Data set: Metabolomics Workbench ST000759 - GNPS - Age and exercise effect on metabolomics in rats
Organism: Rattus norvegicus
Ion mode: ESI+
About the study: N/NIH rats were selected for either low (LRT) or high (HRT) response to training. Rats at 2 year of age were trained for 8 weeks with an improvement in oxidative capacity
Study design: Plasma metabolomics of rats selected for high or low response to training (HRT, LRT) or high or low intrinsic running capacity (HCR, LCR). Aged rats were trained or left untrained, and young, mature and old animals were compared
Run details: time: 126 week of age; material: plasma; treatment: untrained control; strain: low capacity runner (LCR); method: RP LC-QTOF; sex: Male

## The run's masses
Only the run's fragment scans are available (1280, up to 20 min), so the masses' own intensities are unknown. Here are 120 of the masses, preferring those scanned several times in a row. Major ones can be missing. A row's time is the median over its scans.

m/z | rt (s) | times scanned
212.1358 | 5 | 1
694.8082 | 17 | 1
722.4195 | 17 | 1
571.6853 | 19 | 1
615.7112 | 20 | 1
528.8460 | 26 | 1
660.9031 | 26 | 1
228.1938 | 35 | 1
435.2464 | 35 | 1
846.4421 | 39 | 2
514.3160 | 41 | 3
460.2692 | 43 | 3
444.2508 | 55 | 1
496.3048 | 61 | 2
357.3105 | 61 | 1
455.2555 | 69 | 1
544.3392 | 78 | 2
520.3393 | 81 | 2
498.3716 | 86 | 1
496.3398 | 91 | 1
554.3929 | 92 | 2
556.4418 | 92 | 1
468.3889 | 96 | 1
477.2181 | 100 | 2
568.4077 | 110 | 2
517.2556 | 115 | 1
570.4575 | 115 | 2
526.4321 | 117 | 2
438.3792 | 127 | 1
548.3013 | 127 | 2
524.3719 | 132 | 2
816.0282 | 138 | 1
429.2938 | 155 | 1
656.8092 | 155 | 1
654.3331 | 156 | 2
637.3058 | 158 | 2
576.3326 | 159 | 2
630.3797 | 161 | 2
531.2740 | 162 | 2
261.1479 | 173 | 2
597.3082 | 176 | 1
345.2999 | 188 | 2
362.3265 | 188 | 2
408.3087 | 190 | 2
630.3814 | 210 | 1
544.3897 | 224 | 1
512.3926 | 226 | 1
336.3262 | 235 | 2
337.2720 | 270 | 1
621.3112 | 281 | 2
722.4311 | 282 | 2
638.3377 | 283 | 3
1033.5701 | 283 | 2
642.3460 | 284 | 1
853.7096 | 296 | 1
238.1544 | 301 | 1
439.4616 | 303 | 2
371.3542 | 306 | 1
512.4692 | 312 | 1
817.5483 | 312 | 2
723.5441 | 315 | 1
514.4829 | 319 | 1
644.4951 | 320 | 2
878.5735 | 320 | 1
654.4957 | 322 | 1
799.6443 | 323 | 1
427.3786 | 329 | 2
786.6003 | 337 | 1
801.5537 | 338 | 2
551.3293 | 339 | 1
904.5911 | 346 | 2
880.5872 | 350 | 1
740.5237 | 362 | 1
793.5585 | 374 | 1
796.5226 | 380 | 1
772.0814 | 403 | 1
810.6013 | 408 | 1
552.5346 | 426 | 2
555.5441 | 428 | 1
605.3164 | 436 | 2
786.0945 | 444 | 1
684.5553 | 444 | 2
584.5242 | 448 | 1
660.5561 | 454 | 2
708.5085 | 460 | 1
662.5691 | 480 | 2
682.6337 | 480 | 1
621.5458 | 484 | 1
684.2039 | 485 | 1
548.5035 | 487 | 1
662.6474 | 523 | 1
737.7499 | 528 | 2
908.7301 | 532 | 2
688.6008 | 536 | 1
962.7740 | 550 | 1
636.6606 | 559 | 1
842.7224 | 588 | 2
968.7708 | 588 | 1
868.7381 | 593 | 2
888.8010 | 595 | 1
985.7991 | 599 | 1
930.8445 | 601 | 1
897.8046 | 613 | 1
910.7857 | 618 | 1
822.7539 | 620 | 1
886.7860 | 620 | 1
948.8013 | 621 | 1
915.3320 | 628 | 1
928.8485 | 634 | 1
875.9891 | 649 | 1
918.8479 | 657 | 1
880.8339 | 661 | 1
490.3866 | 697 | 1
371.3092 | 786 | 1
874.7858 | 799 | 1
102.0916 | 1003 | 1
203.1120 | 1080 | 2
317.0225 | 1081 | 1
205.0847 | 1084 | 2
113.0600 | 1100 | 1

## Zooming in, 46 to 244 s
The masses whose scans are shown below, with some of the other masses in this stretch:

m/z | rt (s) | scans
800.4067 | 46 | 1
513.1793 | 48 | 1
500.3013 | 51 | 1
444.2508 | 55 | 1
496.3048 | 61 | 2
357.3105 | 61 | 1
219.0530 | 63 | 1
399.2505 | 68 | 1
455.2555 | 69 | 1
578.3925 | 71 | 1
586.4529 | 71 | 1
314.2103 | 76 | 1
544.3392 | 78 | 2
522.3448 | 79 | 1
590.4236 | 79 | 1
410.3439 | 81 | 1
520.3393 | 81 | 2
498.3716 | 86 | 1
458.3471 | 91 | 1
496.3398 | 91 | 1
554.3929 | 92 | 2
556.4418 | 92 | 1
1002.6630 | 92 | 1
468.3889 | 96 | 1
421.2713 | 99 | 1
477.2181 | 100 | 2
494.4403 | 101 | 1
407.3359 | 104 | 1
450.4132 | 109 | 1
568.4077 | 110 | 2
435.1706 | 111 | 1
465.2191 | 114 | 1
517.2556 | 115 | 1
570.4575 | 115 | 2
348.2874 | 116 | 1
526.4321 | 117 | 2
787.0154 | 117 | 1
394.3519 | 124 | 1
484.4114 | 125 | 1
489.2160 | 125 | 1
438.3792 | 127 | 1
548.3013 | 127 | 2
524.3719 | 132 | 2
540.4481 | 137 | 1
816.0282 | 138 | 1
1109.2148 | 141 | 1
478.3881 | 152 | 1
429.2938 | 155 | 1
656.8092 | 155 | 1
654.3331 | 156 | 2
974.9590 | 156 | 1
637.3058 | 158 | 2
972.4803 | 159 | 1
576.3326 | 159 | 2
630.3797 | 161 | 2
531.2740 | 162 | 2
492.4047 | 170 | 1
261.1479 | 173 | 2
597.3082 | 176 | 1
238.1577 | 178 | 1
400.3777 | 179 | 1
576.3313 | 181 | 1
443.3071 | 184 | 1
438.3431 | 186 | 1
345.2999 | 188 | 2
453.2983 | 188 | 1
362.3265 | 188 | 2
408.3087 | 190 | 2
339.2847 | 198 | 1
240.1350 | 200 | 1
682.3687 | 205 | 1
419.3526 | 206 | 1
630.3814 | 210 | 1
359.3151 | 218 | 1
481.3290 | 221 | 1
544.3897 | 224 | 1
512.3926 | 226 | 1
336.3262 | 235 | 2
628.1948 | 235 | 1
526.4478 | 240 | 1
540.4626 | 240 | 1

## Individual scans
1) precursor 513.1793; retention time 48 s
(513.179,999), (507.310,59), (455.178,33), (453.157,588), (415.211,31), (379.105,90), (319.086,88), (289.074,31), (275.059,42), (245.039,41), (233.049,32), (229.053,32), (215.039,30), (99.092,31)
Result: Precursor loses C2H4O2 to 453.157. Fragments with one fitting formula: 99.092 C5H11N2+. No confident formula. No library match.

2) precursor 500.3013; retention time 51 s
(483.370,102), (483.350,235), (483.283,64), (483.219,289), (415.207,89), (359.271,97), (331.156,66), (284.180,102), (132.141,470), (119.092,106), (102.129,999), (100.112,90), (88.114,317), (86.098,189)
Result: Fragments with one fitting formula: 102.129 C6H16N+, 100.112 C6H14N+. No confident formula. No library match.

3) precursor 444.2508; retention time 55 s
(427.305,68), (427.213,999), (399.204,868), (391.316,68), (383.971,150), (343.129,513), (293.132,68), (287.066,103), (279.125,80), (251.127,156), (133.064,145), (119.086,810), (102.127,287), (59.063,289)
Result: Fragments with one fitting formula: 119.086 C9H11+, 102.127 C6H16N+. No confident formula. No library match.

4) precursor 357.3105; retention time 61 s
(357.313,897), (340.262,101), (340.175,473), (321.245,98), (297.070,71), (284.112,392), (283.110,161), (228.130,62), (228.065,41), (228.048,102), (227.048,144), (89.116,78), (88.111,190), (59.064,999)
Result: The ion is C20H41N2O3+. Another ion of the same compound would help confirm this. Some main peaks are unassigned, so the spectrum may be mixed.

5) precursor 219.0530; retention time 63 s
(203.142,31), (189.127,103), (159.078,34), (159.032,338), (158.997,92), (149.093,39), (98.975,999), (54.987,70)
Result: Reads as metal adduct ion. (p = 0.60)

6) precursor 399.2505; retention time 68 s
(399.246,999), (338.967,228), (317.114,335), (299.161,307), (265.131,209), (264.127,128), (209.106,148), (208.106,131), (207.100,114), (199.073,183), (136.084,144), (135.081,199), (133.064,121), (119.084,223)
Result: No confident formula. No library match.

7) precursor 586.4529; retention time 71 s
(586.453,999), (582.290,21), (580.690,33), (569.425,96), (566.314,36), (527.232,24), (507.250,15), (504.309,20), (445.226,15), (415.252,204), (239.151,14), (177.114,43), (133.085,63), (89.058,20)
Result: Likely formula C29H60O10 ([M+NH4]+, ion C29H64NO10+). A better scan would help confirm this. (p = 0.89).
Possible structures for C29H60O10 [M+NH4]+ (probability):
- 16% CCCCCCCCCCCOCCOCCOCCOCCOCCOCCOCCOCCOCCO
- 7% CCCCCCCCCC(C)OCCOCCOCCOCCOCCOCCOCCOCCOCCO (in silico)
- 77% something else
Assigned peaks:
- 586.453 precursor
- 569.425 C29H61O10+
- 415.252 C18H39O10+
- 239.151 C10H23O6+
- 133.085 C6H13O3+

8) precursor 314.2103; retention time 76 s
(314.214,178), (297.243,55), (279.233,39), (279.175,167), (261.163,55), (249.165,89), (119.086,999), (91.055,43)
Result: Likely formula C20H24O2 ([M+NH4]+, ion C20H28NO2+). (p = 0.79).
Assigned peaks:
- 314.214 precursor
- 279.175 C20H23O+
- 261.163 C20H21+
- 249.165 C19H21+
- 119.086 C9H11+
- 91.055 C7H7+

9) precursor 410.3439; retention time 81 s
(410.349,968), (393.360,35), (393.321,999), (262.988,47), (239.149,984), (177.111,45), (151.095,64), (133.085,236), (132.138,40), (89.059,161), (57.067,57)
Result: [M+NH4]+ of C21H44O6; a weak lead is 2-[2-[2-[2-(2-undecoxyethoxy)ethoxy]ethoxy]ethoxy]ethanol, CCCCCCCCCCCOCCOCCOCCOCCOCCO or something close to it. (p = 0.55). Class: Organooxygen compounds.
Assigned peaks:
- 410.349 precursor
- 393.321 C21H45O6+
- 239.149 C10H23O6+

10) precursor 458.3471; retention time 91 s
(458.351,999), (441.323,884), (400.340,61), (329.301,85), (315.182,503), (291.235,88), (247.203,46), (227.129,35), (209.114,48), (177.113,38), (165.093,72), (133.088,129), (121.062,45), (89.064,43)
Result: Ion formula probably C25H48NO6+. This spectrum alone may not be enough to confirm it. (p = 0.66).
Possible structures for C25H44O6 [M+NH4]+ (probability):
- 17% CCCCCCCCCc1ccc(OCCOCCOCCOCCOCCO)cc1
- 83% something else
Assigned peaks:
- 458.351 precursor
- 441.323 C25H45O6+
- 400.340 C23H46NO4+
- 315.182 C16H27O6+

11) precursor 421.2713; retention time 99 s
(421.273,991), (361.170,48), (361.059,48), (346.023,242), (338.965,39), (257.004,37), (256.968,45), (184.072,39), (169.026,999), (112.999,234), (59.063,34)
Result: Ion formula probably C21H42O6P+. Another ion of the same compound would help confirm this. (p = 0.70).
Assigned peaks:
- 421.273 precursor
- 169.026 C4H10O5P+
- 112.999 CH6O4P+

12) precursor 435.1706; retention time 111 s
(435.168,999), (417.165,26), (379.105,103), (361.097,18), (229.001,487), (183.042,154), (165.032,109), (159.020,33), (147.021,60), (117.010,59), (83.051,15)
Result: Likely formula C19H32O7P2 ([M+H]+, ion C19H33O7P2+).

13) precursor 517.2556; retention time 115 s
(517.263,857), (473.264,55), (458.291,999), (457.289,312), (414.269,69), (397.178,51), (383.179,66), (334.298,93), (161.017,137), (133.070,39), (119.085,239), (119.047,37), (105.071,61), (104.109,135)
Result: Fragments with one fitting formula: 119.085 C9H11+, 105.071 C8H9+. No confident formula. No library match.

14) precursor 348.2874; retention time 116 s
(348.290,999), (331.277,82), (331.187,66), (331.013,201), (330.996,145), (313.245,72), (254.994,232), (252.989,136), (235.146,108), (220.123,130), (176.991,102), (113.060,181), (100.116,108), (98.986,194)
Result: Ion formula probably C22H38NO2+. A better scan would help confirm this.

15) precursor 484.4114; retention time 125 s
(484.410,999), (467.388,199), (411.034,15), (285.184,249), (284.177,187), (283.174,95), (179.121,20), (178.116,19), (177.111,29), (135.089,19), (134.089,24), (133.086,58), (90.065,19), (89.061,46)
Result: Ion formula probably C25H56NO7+. The selected precursor is its M+2 isotope peak.

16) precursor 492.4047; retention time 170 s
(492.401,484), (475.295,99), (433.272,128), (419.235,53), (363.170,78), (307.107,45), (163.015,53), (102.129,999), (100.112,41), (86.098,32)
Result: Fragments with one fitting formula: 102.129 C6H16N+. Ranked ion formulas (unconfirmed): C30H54NO4+ 0.28. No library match.

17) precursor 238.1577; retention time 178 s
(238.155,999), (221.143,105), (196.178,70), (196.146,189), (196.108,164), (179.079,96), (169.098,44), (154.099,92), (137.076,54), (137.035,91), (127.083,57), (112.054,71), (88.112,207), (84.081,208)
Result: Fragments with one fitting formula: 88.112 C5H14N+, 84.081 C5H10N+. Commonly read as 84.081 (lysine or pipecolate immonium), though other structures fit. No confident formula. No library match.

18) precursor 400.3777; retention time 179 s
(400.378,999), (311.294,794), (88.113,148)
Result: Ion formula probably C24H50NO3+. (p = 0.72).
Possible structures for C24H50NO3 [M]+ (probability):
- 14% 2-hydroxyethyl-dimethyl-(2-octadecanoyloxyethyl)azanium, CCCCCCCCCCCCCCCCCC(=O)OCC[N+](C)(C)CCO
- 86% something else
Assigned peaks:
- 400.378 precursor
- 311.294 C20H39O2+
- 88.113 C5H14N+

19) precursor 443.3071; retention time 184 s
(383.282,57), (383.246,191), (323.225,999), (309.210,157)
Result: Ranked ion formulas (unconfirmed): C30H39N2O+ 0.17. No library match.

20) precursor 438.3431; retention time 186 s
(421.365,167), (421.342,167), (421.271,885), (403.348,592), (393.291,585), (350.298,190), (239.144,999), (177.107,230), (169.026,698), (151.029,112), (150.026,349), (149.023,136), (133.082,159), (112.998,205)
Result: No confident formula. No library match.

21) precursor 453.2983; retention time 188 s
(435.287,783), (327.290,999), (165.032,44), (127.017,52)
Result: Likely formula C22H45O7P ([M+H]+, ion C22H46O7P+). (p = 0.84). Class: Glycerophospholipids.
Possible structures for C22H45O7P [M+H]+ (probability):
- 15% CCCCCCCCCCCCCCCCC(=O)OCC(O)COP(=O)(OC)OC (in silico)
- 85% something else
Assigned peaks:
- 435.287 C22H44O6P+
- 327.290 C20H39O3+
- 165.032 C5H10O4P+

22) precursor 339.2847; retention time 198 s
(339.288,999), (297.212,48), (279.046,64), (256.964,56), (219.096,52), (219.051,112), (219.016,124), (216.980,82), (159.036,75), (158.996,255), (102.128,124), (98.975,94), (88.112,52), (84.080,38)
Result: Fragments with one fitting formula: 102.128 C6H16N+, 88.112 C5H14N+, 84.080 C5H10N+. Commonly read as 84.080 (lysine or pipecolate immonium), though other structures fit. No confident formula. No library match.

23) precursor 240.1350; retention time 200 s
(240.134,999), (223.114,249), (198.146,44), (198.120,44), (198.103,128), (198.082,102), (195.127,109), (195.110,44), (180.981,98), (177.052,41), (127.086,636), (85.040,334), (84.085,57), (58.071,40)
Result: Fragments with one fitting formula: 85.040 C3H5N2O+. No confident formula. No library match.

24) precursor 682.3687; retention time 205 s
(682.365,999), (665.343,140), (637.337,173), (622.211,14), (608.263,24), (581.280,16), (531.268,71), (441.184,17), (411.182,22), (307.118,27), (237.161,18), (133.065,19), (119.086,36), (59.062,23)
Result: Precursor loses NH3 to 665.343. Fragments with one fitting formula: 119.086 C9H11+. No confident formula. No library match.

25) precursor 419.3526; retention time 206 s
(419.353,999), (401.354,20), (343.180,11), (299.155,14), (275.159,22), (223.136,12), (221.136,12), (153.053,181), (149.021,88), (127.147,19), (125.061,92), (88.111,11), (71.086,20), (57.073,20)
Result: Ion formula probably C27H47O3+. A better scan would help confirm this.

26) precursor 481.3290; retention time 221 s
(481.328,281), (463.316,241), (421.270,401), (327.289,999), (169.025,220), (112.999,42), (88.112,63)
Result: Fragments with one fitting formula: 88.112 C5H14N+. Ranked ion formulas (unconfirmed): C26H45N2O6+ 0.45. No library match.

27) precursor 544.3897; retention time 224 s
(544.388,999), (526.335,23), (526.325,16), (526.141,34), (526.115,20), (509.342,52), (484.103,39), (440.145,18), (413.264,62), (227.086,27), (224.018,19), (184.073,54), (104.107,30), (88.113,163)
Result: Fragments with one fitting formula: 104.107 C5H14NO+, 88.113 C5H14N+. Commonly read as 104.107 (choline), though other structures fit. No confident formula. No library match.

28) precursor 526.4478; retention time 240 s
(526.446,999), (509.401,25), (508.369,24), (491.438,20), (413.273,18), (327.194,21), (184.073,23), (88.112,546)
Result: Fragments with one fitting formula: 88.112 C5H14N+. Ranked ion formulas (unconfirmed): C31H60NO5+ 0.60. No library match.

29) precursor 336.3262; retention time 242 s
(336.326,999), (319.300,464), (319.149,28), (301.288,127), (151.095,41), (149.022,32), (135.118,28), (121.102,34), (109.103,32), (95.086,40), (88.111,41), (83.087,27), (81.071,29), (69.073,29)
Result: Ion formula probably C22H42NO+. (p = 0.87).
Assigned peaks:
- 336.326 precursor
- 319.300 C22H39O+
- 301.288 C22H37+
- 135.118 C10H15+
- 121.102 C9H13+
- 95.086 C7H11+
- 88.111 C5H14N+

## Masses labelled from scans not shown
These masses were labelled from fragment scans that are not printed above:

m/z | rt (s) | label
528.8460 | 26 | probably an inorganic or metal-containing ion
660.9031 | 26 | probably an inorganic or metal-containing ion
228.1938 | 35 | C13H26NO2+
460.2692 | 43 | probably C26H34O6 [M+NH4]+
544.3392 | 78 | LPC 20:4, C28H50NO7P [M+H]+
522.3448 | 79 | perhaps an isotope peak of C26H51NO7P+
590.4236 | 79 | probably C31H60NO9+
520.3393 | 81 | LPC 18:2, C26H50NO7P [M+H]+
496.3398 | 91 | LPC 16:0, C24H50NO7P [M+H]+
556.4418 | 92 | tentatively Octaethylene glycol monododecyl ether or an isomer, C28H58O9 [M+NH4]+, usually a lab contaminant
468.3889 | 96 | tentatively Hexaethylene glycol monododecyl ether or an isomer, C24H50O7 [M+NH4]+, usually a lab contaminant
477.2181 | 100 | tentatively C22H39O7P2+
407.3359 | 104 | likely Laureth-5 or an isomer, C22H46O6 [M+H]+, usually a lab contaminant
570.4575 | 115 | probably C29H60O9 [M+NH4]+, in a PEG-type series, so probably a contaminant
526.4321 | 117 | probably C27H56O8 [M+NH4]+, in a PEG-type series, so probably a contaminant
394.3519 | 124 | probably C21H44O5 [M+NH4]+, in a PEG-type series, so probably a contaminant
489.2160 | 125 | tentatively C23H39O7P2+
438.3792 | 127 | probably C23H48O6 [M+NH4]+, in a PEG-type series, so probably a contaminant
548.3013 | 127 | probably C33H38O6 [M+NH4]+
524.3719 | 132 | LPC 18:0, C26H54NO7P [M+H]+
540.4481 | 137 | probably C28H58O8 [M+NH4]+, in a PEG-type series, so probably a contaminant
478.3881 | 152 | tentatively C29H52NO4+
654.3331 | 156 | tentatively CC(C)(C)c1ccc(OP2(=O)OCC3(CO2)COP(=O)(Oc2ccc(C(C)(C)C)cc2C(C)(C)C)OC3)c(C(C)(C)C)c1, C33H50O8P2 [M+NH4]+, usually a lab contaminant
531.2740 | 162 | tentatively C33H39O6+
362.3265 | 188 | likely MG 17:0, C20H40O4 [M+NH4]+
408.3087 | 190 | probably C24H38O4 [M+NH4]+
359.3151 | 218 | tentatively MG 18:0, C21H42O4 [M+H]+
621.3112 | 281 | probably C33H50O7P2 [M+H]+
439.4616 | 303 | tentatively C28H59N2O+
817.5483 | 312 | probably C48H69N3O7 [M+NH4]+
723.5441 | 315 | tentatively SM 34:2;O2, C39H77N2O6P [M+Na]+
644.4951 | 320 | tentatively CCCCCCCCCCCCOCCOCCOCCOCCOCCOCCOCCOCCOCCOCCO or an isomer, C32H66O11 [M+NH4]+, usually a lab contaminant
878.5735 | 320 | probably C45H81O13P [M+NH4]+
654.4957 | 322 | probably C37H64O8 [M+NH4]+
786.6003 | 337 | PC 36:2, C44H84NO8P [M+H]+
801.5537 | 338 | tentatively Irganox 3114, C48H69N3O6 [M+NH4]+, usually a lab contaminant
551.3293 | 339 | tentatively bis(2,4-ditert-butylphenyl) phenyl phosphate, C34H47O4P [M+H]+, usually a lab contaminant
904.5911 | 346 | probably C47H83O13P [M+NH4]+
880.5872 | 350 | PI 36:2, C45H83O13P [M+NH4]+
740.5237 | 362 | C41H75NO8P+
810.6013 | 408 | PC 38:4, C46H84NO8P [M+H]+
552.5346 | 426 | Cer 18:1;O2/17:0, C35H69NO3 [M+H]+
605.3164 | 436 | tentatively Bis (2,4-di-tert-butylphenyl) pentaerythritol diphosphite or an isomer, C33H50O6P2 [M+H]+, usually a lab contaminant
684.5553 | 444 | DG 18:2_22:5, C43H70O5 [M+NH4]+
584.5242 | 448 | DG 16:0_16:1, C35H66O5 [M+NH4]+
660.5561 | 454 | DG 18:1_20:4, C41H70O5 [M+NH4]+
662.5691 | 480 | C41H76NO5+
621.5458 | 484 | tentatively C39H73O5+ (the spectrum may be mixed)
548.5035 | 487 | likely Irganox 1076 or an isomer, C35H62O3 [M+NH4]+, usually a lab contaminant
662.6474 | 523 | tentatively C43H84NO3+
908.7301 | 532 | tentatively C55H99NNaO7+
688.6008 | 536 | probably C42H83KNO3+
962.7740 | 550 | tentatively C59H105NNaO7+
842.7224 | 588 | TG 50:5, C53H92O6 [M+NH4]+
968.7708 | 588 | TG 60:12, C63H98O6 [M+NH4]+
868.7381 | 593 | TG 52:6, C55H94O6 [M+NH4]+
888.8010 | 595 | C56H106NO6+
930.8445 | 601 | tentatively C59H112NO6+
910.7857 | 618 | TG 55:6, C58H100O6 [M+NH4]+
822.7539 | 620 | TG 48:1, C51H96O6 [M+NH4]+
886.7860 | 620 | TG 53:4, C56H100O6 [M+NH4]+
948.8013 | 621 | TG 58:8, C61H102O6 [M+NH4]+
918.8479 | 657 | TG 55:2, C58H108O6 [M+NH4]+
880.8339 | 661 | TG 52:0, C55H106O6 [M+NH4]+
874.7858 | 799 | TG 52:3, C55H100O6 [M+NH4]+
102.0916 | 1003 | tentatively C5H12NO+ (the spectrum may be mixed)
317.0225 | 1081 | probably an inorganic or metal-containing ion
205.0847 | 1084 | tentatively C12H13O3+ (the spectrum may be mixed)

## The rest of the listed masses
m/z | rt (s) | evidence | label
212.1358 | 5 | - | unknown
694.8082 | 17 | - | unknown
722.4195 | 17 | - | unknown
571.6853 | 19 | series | likely a PEG-type polymer or detergent, in a series 44.026 Da apart in neutral mass
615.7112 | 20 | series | likely a PEG-type polymer or detergent, in a series 44.026 Da apart in neutral mass
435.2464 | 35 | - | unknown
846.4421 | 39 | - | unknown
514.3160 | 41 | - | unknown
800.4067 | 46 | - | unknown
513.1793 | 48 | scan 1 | unknown
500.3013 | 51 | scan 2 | unknown
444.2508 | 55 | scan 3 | unknown
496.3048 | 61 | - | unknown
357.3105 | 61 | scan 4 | probably C20H41N2O3+ (the spectrum may be mixed)
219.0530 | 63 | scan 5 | probably a metal adduct ion
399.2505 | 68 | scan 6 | unknown
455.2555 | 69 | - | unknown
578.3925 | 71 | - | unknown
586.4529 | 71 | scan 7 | probably C29H60O10 [M+NH4]+
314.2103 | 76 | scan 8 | probably C20H24O2 [M+NH4]+
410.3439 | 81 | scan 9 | tentatively 2-[2-[2-[2-(2-undecoxyethoxy)ethoxy]ethoxy]ethoxy]ethanol or an isomer, C21H44O6 [M+NH4]+, usually a lab contaminant
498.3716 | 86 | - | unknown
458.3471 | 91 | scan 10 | tentatively C25H48NO6+
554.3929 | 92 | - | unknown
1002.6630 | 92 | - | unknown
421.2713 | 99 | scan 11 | tentatively C21H42O6P+
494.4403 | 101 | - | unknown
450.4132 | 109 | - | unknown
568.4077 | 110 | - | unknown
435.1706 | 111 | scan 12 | probably C19H32O7P2 [M+H]+
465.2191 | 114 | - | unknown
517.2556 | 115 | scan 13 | unknown
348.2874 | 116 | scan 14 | tentatively C22H38NO2+
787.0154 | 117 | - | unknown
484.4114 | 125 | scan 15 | perhaps an isotope peak of C25H56NO7+
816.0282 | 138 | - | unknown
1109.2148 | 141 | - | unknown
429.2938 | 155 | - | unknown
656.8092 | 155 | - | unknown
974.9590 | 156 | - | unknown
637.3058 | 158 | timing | probably [M+H]+ of the molecule that gives 654.3331 (C33H50O8P2), usually a lab contaminant
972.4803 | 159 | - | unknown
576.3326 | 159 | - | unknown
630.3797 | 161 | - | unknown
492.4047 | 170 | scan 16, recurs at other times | unknown (perhaps background, or a peak's tail)
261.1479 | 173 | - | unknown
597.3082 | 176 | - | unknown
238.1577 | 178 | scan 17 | unknown
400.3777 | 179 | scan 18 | tentatively C24H50NO3+
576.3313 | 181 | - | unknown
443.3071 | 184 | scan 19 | unknown
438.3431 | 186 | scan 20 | unknown
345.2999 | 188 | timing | probably [M+H]+ of the molecule that gives 362.3265 (likely MG 17:0)
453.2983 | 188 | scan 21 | probably C22H45O7P [M+H]+
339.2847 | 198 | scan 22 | unknown
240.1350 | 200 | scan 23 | unknown
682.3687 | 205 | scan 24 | unknown
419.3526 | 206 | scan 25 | tentatively C27H47O3+
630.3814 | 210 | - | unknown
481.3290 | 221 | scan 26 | unknown
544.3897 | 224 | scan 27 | unknown
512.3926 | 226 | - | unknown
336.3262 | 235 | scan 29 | tentatively C22H42NO+
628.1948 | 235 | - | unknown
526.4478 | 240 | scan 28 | unknown
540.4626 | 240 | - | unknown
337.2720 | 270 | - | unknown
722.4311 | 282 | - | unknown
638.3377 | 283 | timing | probably [M+NH4]+ of the molecule that gives 621.3112 (C33H50O7P2)
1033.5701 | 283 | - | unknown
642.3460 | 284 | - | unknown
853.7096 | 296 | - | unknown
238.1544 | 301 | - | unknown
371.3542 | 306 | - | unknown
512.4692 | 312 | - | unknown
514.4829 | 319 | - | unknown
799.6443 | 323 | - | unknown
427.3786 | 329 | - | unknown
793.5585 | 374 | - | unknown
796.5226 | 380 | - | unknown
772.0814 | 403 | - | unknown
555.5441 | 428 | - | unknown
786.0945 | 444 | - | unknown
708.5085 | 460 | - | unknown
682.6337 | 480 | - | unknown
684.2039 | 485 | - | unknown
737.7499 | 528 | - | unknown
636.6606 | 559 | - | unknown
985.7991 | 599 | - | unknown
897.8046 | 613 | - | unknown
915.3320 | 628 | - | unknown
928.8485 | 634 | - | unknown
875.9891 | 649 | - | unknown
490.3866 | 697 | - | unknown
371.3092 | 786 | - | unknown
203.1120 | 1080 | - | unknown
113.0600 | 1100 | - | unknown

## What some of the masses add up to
- At 156 s, 2 masses probably come from one molecule, tentatively CC(C)(C)c1ccc(OP2(=O)OCC3(CO2)COP(=O)(Oc2ccc(C(C)(C)C)cc2C(C)(C)C)OC3)c(C(C)(C)C)c1 (C33H50O8P2), usually a lab contaminant: 654.3331 [M+NH4]+ and 637.3058 [M+H]+.
- At 188 s, 2 masses probably come from one molecule, likely MG 17:0 (C20H40O4): 362.3265 [M+NH4]+ and 345.2999 [M+H]+.
- At 281 s, 2 masses probably come from one molecule, C33H50O7P2: 621.3112 [M+H]+ and 638.3377 [M+NH4]+.